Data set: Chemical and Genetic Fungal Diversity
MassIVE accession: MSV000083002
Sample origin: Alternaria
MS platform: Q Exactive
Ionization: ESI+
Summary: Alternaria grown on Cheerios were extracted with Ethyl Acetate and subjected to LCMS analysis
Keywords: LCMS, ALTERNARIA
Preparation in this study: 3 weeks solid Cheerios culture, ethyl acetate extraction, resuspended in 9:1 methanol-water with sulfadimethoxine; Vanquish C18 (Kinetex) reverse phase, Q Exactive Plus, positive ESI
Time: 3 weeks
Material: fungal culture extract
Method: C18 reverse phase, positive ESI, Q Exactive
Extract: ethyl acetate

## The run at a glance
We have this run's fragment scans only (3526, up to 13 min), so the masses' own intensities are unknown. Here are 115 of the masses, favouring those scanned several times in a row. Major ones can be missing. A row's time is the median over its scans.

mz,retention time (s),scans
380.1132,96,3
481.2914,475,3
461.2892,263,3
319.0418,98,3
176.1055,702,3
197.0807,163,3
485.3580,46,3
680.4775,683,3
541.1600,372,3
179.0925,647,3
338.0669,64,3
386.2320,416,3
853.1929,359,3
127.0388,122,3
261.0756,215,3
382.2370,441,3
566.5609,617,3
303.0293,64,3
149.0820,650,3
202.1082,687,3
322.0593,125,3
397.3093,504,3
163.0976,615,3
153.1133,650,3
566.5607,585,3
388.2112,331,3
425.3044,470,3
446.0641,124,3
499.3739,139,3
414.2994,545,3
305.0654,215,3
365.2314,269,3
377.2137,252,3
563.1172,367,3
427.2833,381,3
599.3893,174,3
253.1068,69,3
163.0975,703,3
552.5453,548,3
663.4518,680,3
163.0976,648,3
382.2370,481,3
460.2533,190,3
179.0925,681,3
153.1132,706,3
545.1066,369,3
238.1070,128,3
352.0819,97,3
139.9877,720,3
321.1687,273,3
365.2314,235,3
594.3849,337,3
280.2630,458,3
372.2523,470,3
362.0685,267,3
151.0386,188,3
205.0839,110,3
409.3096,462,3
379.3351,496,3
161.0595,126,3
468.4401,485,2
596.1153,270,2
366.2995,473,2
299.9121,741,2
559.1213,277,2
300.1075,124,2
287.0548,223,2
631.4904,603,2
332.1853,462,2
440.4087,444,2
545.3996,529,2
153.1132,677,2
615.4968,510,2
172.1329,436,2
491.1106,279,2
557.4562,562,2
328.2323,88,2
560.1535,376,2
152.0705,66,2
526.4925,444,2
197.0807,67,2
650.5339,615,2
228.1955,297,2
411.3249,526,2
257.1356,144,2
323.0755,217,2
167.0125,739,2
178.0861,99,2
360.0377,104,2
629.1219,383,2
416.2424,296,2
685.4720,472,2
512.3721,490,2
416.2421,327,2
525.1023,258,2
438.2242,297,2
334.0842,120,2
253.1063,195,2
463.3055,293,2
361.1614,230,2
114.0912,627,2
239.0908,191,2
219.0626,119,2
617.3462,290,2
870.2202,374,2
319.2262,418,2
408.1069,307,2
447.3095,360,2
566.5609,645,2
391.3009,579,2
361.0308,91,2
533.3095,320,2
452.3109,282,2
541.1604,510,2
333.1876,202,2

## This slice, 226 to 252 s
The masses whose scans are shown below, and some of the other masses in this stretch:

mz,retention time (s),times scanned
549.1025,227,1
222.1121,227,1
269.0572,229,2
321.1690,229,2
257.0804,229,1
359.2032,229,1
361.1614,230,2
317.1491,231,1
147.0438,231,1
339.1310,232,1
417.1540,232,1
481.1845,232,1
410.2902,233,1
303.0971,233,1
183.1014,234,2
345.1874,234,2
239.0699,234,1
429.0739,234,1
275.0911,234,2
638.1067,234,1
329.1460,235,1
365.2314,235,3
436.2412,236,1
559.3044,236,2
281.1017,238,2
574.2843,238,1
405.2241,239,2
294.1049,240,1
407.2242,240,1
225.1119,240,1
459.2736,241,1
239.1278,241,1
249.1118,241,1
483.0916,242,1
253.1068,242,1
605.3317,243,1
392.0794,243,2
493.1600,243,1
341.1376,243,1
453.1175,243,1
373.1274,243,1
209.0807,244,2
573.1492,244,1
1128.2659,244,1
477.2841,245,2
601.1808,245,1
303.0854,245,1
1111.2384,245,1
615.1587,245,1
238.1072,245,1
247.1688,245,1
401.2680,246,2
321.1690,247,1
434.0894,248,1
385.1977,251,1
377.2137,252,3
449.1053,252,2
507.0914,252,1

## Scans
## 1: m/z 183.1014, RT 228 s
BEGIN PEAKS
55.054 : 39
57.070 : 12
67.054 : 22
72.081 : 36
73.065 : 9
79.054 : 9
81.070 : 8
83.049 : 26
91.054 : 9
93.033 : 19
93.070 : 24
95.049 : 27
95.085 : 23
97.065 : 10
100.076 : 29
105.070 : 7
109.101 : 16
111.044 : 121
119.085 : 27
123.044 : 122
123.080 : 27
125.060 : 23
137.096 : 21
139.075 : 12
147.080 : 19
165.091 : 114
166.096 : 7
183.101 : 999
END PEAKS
The ion is C10H15O3+.
Peak formulas, by exact mass: 183.101 C10H15O3+ precursor; 165.091 C10H13O2+ (loss of H2O); 147.080 C10H11O+ (loss of 2 H2O); 139.075 C8H11O2+ (loss of C2H4O); 137.096 C9H13O+ (loss of CH2O2); 125.060 C7H9O2+ (loss of C3H6O); 123.080 C8H11O+ (loss of C2H4O2); 123.044 C7H7O2+ (loss of C3H8O); 119.085 C9H11+ (loss of CH2O2 + H2O); 111.044 C6H7O2+ (loss of C4H8O); 109.101 C8H13+ (loss of C2H2O3); 105.070 C8H9+ (loss of C2H6O3); 97.065 C6H9O+ (loss of C4H6O2); 95.085 C7H11+ (loss of C3H4O3); 95.049 C6H7O+ (loss of C4H8O2); 93.070 C7H9+ (loss of C3H6O3); 93.033 C6H5O+ (loss of C4H10O2); 91.054 C7H7+ (loss of C3H8O3); 83.049 C5H7O+; 81.070 C6H9+; 79.054 C6H7+; 73.065 C4H9O+; 67.054 C5H7+; 57.070 C4H9+; 55.054 C4H7+

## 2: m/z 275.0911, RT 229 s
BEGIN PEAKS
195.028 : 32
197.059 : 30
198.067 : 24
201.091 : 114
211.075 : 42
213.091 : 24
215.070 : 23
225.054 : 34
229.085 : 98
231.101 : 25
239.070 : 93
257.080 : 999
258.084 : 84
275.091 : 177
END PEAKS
The ion is C15H15O5+. Class: Benzopyrans.
Peak formulas, by exact mass: 275.091 C15H15O5+ precursor; 257.080 C15H13O4+ (loss of H2O); 239.070 C15H11O3+ (loss of 2 H2O); 229.085 C14H13O3+ (loss of CH2O2); 211.075 C14H11O2+ (loss of CH2O2 + H2O); 201.091 C13H13O2+ (loss of C2H2O3)

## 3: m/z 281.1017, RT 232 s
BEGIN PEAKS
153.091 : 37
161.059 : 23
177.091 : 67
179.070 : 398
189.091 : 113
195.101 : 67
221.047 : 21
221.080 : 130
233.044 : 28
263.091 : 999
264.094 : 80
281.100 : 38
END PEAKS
Likely formula C14H16O6 ([M+H]+, ion C14H17O6+).
Peak formulas, by exact mass: 281.100 C14H17O6+ precursor; 263.091 C14H15O5+ (loss of H2O); 221.080 C12H13O4+ (loss of C2H4O2); 195.101 C11H15O3+ (loss of C3H2O3); 189.091 C12H13O2+ (loss of C2H4O4); 179.070 C10H11O3+; 177.091 C11H13O2+

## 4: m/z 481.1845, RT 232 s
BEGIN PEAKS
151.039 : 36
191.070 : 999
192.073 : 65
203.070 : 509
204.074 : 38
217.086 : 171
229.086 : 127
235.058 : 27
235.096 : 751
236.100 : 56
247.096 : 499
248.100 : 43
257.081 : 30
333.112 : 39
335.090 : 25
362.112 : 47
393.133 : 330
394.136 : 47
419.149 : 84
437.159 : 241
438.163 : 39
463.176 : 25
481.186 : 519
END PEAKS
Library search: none. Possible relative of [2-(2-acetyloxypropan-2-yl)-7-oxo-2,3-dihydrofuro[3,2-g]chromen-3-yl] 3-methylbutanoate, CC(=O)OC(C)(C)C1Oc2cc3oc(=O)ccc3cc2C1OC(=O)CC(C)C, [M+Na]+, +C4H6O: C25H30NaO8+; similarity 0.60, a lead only. No confident formula.

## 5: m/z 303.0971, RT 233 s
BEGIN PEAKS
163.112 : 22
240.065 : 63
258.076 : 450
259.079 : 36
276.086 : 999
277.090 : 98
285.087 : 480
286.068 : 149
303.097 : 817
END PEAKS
Best ion formula, uncertain: C15H15N2O5+.
Peak formulas, by exact mass: 303.097 C15H15N2O5+ precursor; 285.087 C15H13N2O4+ (loss of H2O); 276.086 C14H14NO5+ (loss of HCN); 258.076 C14H12NO4+ (loss of CH3NO); 240.065 C14H10NO3+ (loss of CH5NO2)

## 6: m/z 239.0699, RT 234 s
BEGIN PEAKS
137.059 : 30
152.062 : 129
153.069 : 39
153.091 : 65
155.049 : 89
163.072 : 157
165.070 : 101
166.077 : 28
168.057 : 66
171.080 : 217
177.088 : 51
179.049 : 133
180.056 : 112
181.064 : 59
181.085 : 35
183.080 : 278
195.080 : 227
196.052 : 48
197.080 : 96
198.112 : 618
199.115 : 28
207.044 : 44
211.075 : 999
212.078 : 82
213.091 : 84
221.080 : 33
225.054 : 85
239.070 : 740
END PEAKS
Best ion formula, uncertain: C15H11O3+.
Peak formulas, by exact mass: 239.070 C15H11O3+ precursor; 225.054 C14H9O3+ (loss of CH2); 211.075 C14H11O2+ (loss of CO); 195.080 C14H11O+ (loss of CO2); 183.080 C13H11O+ (loss of C2O2); 181.064 C13H9O+ (loss of C2H2O2); 180.056 C13H8O+•; 179.049 C13H7O+ (loss of C2H4O2); 165.070 C13H9+ (loss of C2H2O3); 155.049 C11H7O+ (loss of C4H4O2); 152.062 C12H8+•

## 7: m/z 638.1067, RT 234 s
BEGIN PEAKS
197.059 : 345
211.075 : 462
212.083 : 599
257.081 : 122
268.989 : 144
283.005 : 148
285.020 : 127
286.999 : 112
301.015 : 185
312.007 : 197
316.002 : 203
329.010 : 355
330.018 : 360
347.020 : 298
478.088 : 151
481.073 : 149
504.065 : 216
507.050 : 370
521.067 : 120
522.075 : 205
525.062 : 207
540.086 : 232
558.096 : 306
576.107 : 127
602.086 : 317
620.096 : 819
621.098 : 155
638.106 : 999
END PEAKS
Level 4: C27H17F2N7O10 | [M+H]+.
Peak formulas, by exact mass: 638.106 C27H18F2N7O10+ precursor; 620.096 C27H16F2N7O9+ (loss of H2O); 602.086 C27H14F2N7O8+ (loss of 2 H2O); 576.107 C26H16F2N7O7+ (loss of CH2O3); 540.086 C26H12F2N7O5+; 521.067 C22H13N6O10+

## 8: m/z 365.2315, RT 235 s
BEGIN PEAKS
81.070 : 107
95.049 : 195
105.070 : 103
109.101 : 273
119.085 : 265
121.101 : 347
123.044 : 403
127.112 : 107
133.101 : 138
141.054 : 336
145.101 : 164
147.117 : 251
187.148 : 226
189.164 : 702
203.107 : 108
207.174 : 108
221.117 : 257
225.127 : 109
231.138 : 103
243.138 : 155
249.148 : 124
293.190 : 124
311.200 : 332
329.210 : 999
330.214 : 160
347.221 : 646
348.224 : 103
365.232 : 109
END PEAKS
The ion is C21H33O5+.
Peak formulas, by exact mass: 365.232 C21H33O5+ precursor; 347.221 C21H31O4+ (loss of H2O); 329.210 C21H29O3+ (loss of 2 H2O); 311.200 C21H27O2+ (loss of 3 H2O); 293.190 C21H25O+; 249.148 C15H21O3+; 231.138 C15H19O2+; 221.117 C13H17O3+; 207.174 C14H23O+; 203.107 C13H15O2+; 189.164 C14H21+; 187.148 C14H19+; 147.117 C11H15+; 145.101 C11H13+; 141.054 C7H9O3+; 133.101 C10H13+; 127.112 C8H15O+; 123.044 C7H7O2+; 121.101 C9H13+; 119.085 C9H11+; 109.101 C8H13+; 105.070 C8H9+; 95.049 C6H7O+; 81.070 C6H9+

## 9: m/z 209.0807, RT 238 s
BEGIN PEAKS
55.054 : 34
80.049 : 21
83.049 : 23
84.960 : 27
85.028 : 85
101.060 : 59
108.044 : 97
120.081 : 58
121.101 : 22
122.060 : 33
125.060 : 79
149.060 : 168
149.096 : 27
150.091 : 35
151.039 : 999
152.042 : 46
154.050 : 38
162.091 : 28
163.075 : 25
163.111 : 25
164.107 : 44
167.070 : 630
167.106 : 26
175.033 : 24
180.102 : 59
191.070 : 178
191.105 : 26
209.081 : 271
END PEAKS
The ion is C11H13O4+.
Peak formulas, by exact mass: 209.081 C11H13O4+ precursor; 191.070 C11H11O3+ (loss of H2O); 167.070 C9H11O3+ (loss of C2H2O); 151.039 C8H7O3+ (loss of C3H6O); 149.060 C9H9O2+ (loss of C2H4O2); 125.060 C7H9O2+ (loss of C4H4O2); 101.060 C5H9O2+; 85.028 C4H5O2+

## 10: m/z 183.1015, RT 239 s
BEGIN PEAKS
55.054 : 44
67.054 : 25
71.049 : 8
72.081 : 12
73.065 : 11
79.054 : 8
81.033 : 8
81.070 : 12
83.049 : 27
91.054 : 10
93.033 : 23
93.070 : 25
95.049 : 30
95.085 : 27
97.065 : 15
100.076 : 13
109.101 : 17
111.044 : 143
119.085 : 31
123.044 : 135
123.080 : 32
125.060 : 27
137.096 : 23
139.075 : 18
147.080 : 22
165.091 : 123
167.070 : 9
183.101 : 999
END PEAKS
The ion is C10H15O3+.
Peak formulas, by exact mass: 183.101 C10H15O3+ precursor; 167.070 C9H11O3+ (loss of CH4); 165.091 C10H13O2+ (loss of H2O); 147.080 C10H11O+ (loss of 2 H2O); 139.075 C8H11O2+ (loss of C2H4O); 137.096 C9H13O+ (loss of CH2O2); 125.060 C7H9O2+ (loss of C3H6O); 123.080 C8H11O+ (loss of C2H4O2); 123.044 C7H7O2+ (loss of C3H8O); 119.085 C9H11+ (loss of CH2O2 + H2O); 111.044 C6H7O2+ (loss of C4H8O); 109.101 C8H13+ (loss of C2H2O3); 97.065 C6H9O+ (loss of C4H6O2); 95.085 C7H11+ (loss of C3H4O3); 95.049 C6H7O+ (loss of C4H8O2); 93.070 C7H9+ (loss of C3H6O3); 93.033 C6H5O+ (loss of C4H10O2); 91.054 C7H7+ (loss of C3H8O3); 83.049 C5H7O+; 81.070 C6H9+; 81.033 C5H5O+; 79.054 C6H7+; 73.065 C4H9O+; 71.049 C4H7O+; 67.054 C5H7+; 55.054 C4H7+

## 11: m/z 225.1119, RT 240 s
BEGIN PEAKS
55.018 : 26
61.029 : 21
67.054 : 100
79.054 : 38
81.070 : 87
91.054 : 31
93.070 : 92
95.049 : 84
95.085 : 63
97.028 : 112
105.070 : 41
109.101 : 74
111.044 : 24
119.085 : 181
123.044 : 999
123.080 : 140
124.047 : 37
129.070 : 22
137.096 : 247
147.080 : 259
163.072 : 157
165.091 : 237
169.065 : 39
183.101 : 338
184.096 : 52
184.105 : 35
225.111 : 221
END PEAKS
Likely formula C12H16O4 ([M+H]+, ion C12H17O4+).
Peak formulas, by exact mass: 225.111 C12H17O4+ precursor; 183.101 C10H15O3+ (loss of C2H2O); 165.091 C10H13O2+ (loss of C2H4O2); 147.080 C10H11O+ (loss of C2H6O3); 137.096 C9H13O+ (loss of C3H4O3); 123.080 C8H11O+; 123.044 C7H7O2+; 119.085 C9H11+; 109.101 C8H13+; 105.070 C8H9+; 97.028 C5H5O2+; 95.085 C7H11+; 95.049 C6H7O+; 93.070 C7H9+; 81.070 C6H9+; 67.054 C5H7+

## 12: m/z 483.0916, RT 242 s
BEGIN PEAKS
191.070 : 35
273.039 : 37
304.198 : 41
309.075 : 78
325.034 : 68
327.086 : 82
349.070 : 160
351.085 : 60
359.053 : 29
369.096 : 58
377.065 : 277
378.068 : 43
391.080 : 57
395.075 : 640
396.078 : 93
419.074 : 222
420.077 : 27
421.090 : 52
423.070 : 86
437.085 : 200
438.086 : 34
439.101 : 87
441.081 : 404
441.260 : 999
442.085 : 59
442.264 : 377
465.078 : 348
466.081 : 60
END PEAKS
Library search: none. No confident formula. Mass differences fit C2H2O to 441.081, CH2O2 to 437.085.

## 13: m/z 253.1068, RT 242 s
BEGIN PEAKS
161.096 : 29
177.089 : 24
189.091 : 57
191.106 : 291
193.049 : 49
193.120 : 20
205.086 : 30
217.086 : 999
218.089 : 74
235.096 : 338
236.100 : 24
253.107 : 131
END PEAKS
Likely formula C13H16O5 ([M+H]+, ion C13H17O5+).
Peak formulas, by exact mass: 253.107 C13H17O5+ precursor; 235.096 C13H15O4+ (loss of H2O); 217.086 C13H13O3+ (loss of 2 H2O); 193.049 C10H9O4+ (loss of C3H8O); 191.106 C12H15O2+ (loss of CH2O3); 189.091 C12H13O2+ (loss of CH2O2 + H2O)

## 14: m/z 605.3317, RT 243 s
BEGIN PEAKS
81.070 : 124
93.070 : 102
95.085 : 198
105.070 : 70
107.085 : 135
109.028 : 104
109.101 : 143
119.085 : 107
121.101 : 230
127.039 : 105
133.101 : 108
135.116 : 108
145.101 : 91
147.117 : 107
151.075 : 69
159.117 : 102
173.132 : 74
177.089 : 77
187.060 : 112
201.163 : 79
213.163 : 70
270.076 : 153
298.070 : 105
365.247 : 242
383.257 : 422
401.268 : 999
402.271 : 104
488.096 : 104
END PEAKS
Likely formula C33H48O10 ([M+H]+, ion C33H49O10+).
Peak formulas, by exact mass: 401.268 C25H37O4+; 383.257 C25H35O3+; 365.247 C25H33O2+; 213.163 C16H21+; 201.163 C15H21+; 187.060 C8H11O5+; 173.132 C13H17+; 159.117 C12H15+; 151.075 C9H11O2+; 147.117 C11H15+; 145.101 C11H13+; 135.116 C10H15+; 133.101 C10H13+; 127.039 C6H7O3+; 121.101 C9H13+; 119.085 C9H11+; 109.101 C8H13+; 109.028 C6H5O2+; 107.085 C8H11+; 105.070 C8H9+; 95.085 C7H11+; 93.070 C7H9+; 81.070 C6H9+

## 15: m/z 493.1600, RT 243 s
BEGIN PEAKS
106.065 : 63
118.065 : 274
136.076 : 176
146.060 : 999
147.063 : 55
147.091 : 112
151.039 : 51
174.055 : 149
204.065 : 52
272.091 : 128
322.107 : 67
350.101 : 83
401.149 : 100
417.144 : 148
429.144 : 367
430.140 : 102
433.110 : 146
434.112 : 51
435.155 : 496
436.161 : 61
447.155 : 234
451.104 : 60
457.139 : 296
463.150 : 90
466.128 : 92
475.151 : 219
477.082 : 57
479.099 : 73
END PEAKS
Likely formula C26H24N2O8 ([M+H]+, ion C26H25N2O8+).
Peak formulas, by exact mass: 475.151 C26H23N2O7+ (loss of H2O); 463.150 C25H23N2O7+ (loss of CH2O); 457.139 C26H21N2O6+ (loss of 2 H2O); 447.155 C25H23N2O6+ (loss of CH2O2); 435.155 C24H23N2O6+ (loss of C2H2O2); 429.144 C25H21N2O5+ (loss of CH2O2 + H2O); 417.144 C24H21N2O5+ (loss of C2H4O3); 401.149 C24H21N2O4+ (loss of C2H4O4); 350.101 C20H16NO5+; 322.107 C19H16NO4+; 272.091 C15H14NO4+; 204.065 C11H10NO3+; 174.055 C10H8NO2+; 151.039 C8H7O3+; 147.091 C9H11N2+; 146.060 C9H8NO+; 136.076 C8H10NO+; 118.065 C8H8N+; 106.065 C7H8N+

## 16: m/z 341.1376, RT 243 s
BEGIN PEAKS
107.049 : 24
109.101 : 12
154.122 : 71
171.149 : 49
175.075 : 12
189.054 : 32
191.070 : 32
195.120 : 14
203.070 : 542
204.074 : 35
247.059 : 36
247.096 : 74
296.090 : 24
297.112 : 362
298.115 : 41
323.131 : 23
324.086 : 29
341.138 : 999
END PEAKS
The ion is C20H21O5+.
Peak formulas, by exact mass: 341.138 C20H21O5+ precursor; 297.112 C18H17O4+ (loss of C2H4O); 247.096 C14H15O4+ (loss of C6H6O); 247.059 C13H11O5+ (loss of C7H10); 203.070 C12H11O3+; 191.070 C11H11O3+; 189.054 C11H9O3+; 107.049 C7H7O+

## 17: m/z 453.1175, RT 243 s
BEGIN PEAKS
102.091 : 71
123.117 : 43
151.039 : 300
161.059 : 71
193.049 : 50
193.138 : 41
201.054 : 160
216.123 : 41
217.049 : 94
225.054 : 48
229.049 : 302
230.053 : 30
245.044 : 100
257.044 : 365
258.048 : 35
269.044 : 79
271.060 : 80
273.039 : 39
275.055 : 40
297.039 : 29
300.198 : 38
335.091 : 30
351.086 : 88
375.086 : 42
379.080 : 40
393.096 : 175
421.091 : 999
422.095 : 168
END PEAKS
Likely formula C24H20O9 ([M+H]+, ion C24H21O9+).
Peak formulas, by exact mass: 421.091 C23H17O8+ (loss of CH4O); 393.096 C22H17O7+ (loss of C2H4O2); 375.086 C22H15O6+ (loss of C2H6O3); 351.086 C20H15O6+; 275.055 C14H11O6+; 271.060 C15H11O5+; 269.044 C15H9O5+; 257.044 C14H9O5+; 245.044 C13H9O5+; 229.049 C13H9O4+; 225.054 C14H9O3+; 217.049 C12H9O4+; 201.054 C12H9O3+; 193.049 C10H9O4+; 161.059 C10H9O2+; 151.039 C8H7O3+

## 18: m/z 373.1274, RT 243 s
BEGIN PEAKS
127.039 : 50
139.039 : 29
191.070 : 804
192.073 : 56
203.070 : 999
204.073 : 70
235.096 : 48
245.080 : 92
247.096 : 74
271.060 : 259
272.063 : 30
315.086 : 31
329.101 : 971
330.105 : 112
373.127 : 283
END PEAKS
Best ion formula, uncertain: C20H21O7+.
Peak formulas, by exact mass: 373.127 C20H21O7+ precursor; 329.101 C18H17O6+ (loss of C2H4O); 271.060 C15H11O5+; 247.096 C14H15O4+; 245.080 C14H13O4+; 235.096 C13H15O4+; 203.070 C12H11O3+; 191.070 C11H11O3+; 127.039 C6H7O3+

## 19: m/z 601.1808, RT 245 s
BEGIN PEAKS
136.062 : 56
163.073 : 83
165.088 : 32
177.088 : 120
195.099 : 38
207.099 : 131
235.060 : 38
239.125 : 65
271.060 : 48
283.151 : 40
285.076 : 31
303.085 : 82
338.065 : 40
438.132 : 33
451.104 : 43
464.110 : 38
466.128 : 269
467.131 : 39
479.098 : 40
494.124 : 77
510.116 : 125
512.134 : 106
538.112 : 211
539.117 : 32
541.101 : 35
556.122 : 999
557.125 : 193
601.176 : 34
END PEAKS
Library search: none. No confident formula. Mass differences fit C2H7N to 556.122. Small ions: 136.062 C5H6N5+.

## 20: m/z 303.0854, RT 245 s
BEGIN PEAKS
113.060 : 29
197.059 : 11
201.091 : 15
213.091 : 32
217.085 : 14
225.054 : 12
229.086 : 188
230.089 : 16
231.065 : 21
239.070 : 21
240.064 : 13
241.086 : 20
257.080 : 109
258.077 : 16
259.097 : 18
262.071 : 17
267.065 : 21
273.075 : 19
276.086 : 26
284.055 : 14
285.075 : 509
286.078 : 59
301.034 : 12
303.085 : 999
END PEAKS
Likely formula C16H14O6 ([M+H]+, ion C16H15O6+).
Peak formulas, by exact mass: 303.085 C16H15O6+ precursor; 285.075 C16H13O5+ (loss of H2O); 267.065 C16H11O4+ (loss of 2 H2O); 257.080 C15H13O4+ (loss of CH2O2); 239.070 C15H11O3+ (loss of CH2O2 + H2O); 231.065 C13H11O4+ (loss of C3H4O2); 229.086 C14H13O3+ (loss of C2H2O3); 213.091 C14H13O2+ (loss of C2H2O4); 113.060 C6H9O2+

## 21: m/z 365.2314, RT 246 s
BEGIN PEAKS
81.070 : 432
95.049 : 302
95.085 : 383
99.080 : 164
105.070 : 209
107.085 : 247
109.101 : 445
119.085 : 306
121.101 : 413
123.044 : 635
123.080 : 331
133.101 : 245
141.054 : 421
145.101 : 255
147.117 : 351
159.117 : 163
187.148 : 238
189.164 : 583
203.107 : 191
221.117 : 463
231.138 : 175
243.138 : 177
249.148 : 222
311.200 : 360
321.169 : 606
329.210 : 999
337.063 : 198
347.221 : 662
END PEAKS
The ion is C21H33O5+.
Peak formulas, by exact mass: 347.221 C21H31O4+ (loss of H2O); 329.210 C21H29O3+ (loss of 2 H2O); 321.169 C18H25O5+ (loss of C3H8); 311.200 C21H27O2+ (loss of 3 H2O); 249.148 C15H21O3+; 231.138 C15H19O2+; 221.117 C13H17O3+; 203.107 C13H15O2+; 189.164 C14H21+; 187.148 C14H19+; 159.117 C12H15+; 147.117 C11H15+; 145.101 C11H13+; 141.054 C7H9O3+; 133.101 C10H13+; 123.080 C8H11O+; 123.044 C7H7O2+; 121.101 C9H13+; 119.085 C9H11+; 109.101 C8H13+; 107.085 C8H11+; 105.070 C8H9+; 99.080 C6H11O+; 95.085 C7H11+; 95.049 C6H7O+; 81.070 C6H9+

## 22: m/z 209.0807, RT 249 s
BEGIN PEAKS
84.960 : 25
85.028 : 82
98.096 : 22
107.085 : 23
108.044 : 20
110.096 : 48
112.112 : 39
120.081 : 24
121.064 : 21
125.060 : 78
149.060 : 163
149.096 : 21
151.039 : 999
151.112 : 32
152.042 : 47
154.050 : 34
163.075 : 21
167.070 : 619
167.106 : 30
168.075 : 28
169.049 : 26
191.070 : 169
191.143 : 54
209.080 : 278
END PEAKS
The ion is C11H13O4+.
Peak formulas, by exact mass: 209.080 C11H13O4+ precursor; 191.070 C11H11O3+ (loss of H2O); 167.070 C9H11O3+ (loss of C2H2O); 151.039 C8H7O3+ (loss of C3H6O); 149.060 C9H9O2+ (loss of C2H4O2); 125.060 C7H9O2+ (loss of C4H4O2); 85.028 C4H5O2+

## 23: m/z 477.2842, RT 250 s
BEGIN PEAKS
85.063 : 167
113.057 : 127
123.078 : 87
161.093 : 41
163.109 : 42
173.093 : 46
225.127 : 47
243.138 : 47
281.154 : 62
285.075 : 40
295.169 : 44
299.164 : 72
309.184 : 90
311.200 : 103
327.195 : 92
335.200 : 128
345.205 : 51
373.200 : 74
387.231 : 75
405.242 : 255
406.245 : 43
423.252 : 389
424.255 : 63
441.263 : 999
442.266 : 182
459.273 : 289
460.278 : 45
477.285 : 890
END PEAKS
The ion is C27H41O7+.
Peak formulas, by exact mass: 477.285 C27H41O7+ precursor; 459.273 C27H39O6+ (loss of H2O); 441.263 C27H37O5+ (loss of 2 H2O); 423.252 C27H35O4+ (loss of 3 H2O); 405.242 C27H33O3+; 387.231 C27H31O2+; 373.200 C22H29O5+; 345.205 C21H29O4+; 327.195 C21H27O3+; 311.200 C21H27O2+; 299.164 C19H23O3+; 243.138 C16H19O2+; 225.127 C16H17O+

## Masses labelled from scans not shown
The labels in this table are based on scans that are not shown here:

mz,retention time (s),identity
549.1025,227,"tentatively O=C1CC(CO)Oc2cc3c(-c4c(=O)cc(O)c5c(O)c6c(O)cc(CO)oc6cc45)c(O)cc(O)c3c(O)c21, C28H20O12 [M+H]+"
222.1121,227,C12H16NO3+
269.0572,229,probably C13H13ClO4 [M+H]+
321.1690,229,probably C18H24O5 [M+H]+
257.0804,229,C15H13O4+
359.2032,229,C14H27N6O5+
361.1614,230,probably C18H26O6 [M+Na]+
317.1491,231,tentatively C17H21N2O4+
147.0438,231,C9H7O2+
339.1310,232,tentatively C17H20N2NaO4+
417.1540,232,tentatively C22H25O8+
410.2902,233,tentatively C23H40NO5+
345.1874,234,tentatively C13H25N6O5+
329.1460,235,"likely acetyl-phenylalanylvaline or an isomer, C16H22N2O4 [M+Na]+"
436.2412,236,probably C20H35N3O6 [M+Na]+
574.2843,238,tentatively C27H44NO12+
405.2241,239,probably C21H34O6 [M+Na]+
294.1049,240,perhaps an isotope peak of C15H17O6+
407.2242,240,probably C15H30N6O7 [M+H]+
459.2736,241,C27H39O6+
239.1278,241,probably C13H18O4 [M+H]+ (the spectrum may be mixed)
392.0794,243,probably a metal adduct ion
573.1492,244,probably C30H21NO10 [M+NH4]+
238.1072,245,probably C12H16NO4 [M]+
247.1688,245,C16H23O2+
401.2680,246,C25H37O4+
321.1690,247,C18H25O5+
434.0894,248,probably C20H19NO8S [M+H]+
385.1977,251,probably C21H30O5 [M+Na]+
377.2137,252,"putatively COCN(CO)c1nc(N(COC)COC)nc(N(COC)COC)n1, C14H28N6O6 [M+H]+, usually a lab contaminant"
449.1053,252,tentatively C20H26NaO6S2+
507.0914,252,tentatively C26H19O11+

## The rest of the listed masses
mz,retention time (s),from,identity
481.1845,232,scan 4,unknown
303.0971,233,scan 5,tentatively C15H15N2O5+
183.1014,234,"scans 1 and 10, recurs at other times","C10H15O3+ (perhaps background, or a peak's tail)"
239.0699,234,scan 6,tentatively C15H11O3+
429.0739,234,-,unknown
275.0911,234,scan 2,C15H15O5+
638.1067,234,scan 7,probably C27H17F2N7O10 [M+H]+
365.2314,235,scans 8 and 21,C21H33O5+
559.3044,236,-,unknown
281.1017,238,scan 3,probably C14H16O6 [M+H]+
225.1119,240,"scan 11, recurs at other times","probably C12H16O4 [M+H]+ (perhaps background, or a peak's tail)"
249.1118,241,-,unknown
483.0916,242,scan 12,unknown
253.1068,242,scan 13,probably C13H16O5 [M+H]+
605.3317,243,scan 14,probably C33H48O10 [M+H]+
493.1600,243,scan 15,probably C26H24N2O8 [M+H]+
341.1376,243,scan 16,C20H21O5+
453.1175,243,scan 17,probably C24H20O9 [M+H]+
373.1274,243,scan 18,tentatively C20H21O7+
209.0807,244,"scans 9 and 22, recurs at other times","C11H13O4+ (perhaps background, or a peak's tail)"
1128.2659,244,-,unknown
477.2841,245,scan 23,C27H41O7+
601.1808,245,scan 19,unknown
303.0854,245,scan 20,probably C16H14O6 [M+H]+
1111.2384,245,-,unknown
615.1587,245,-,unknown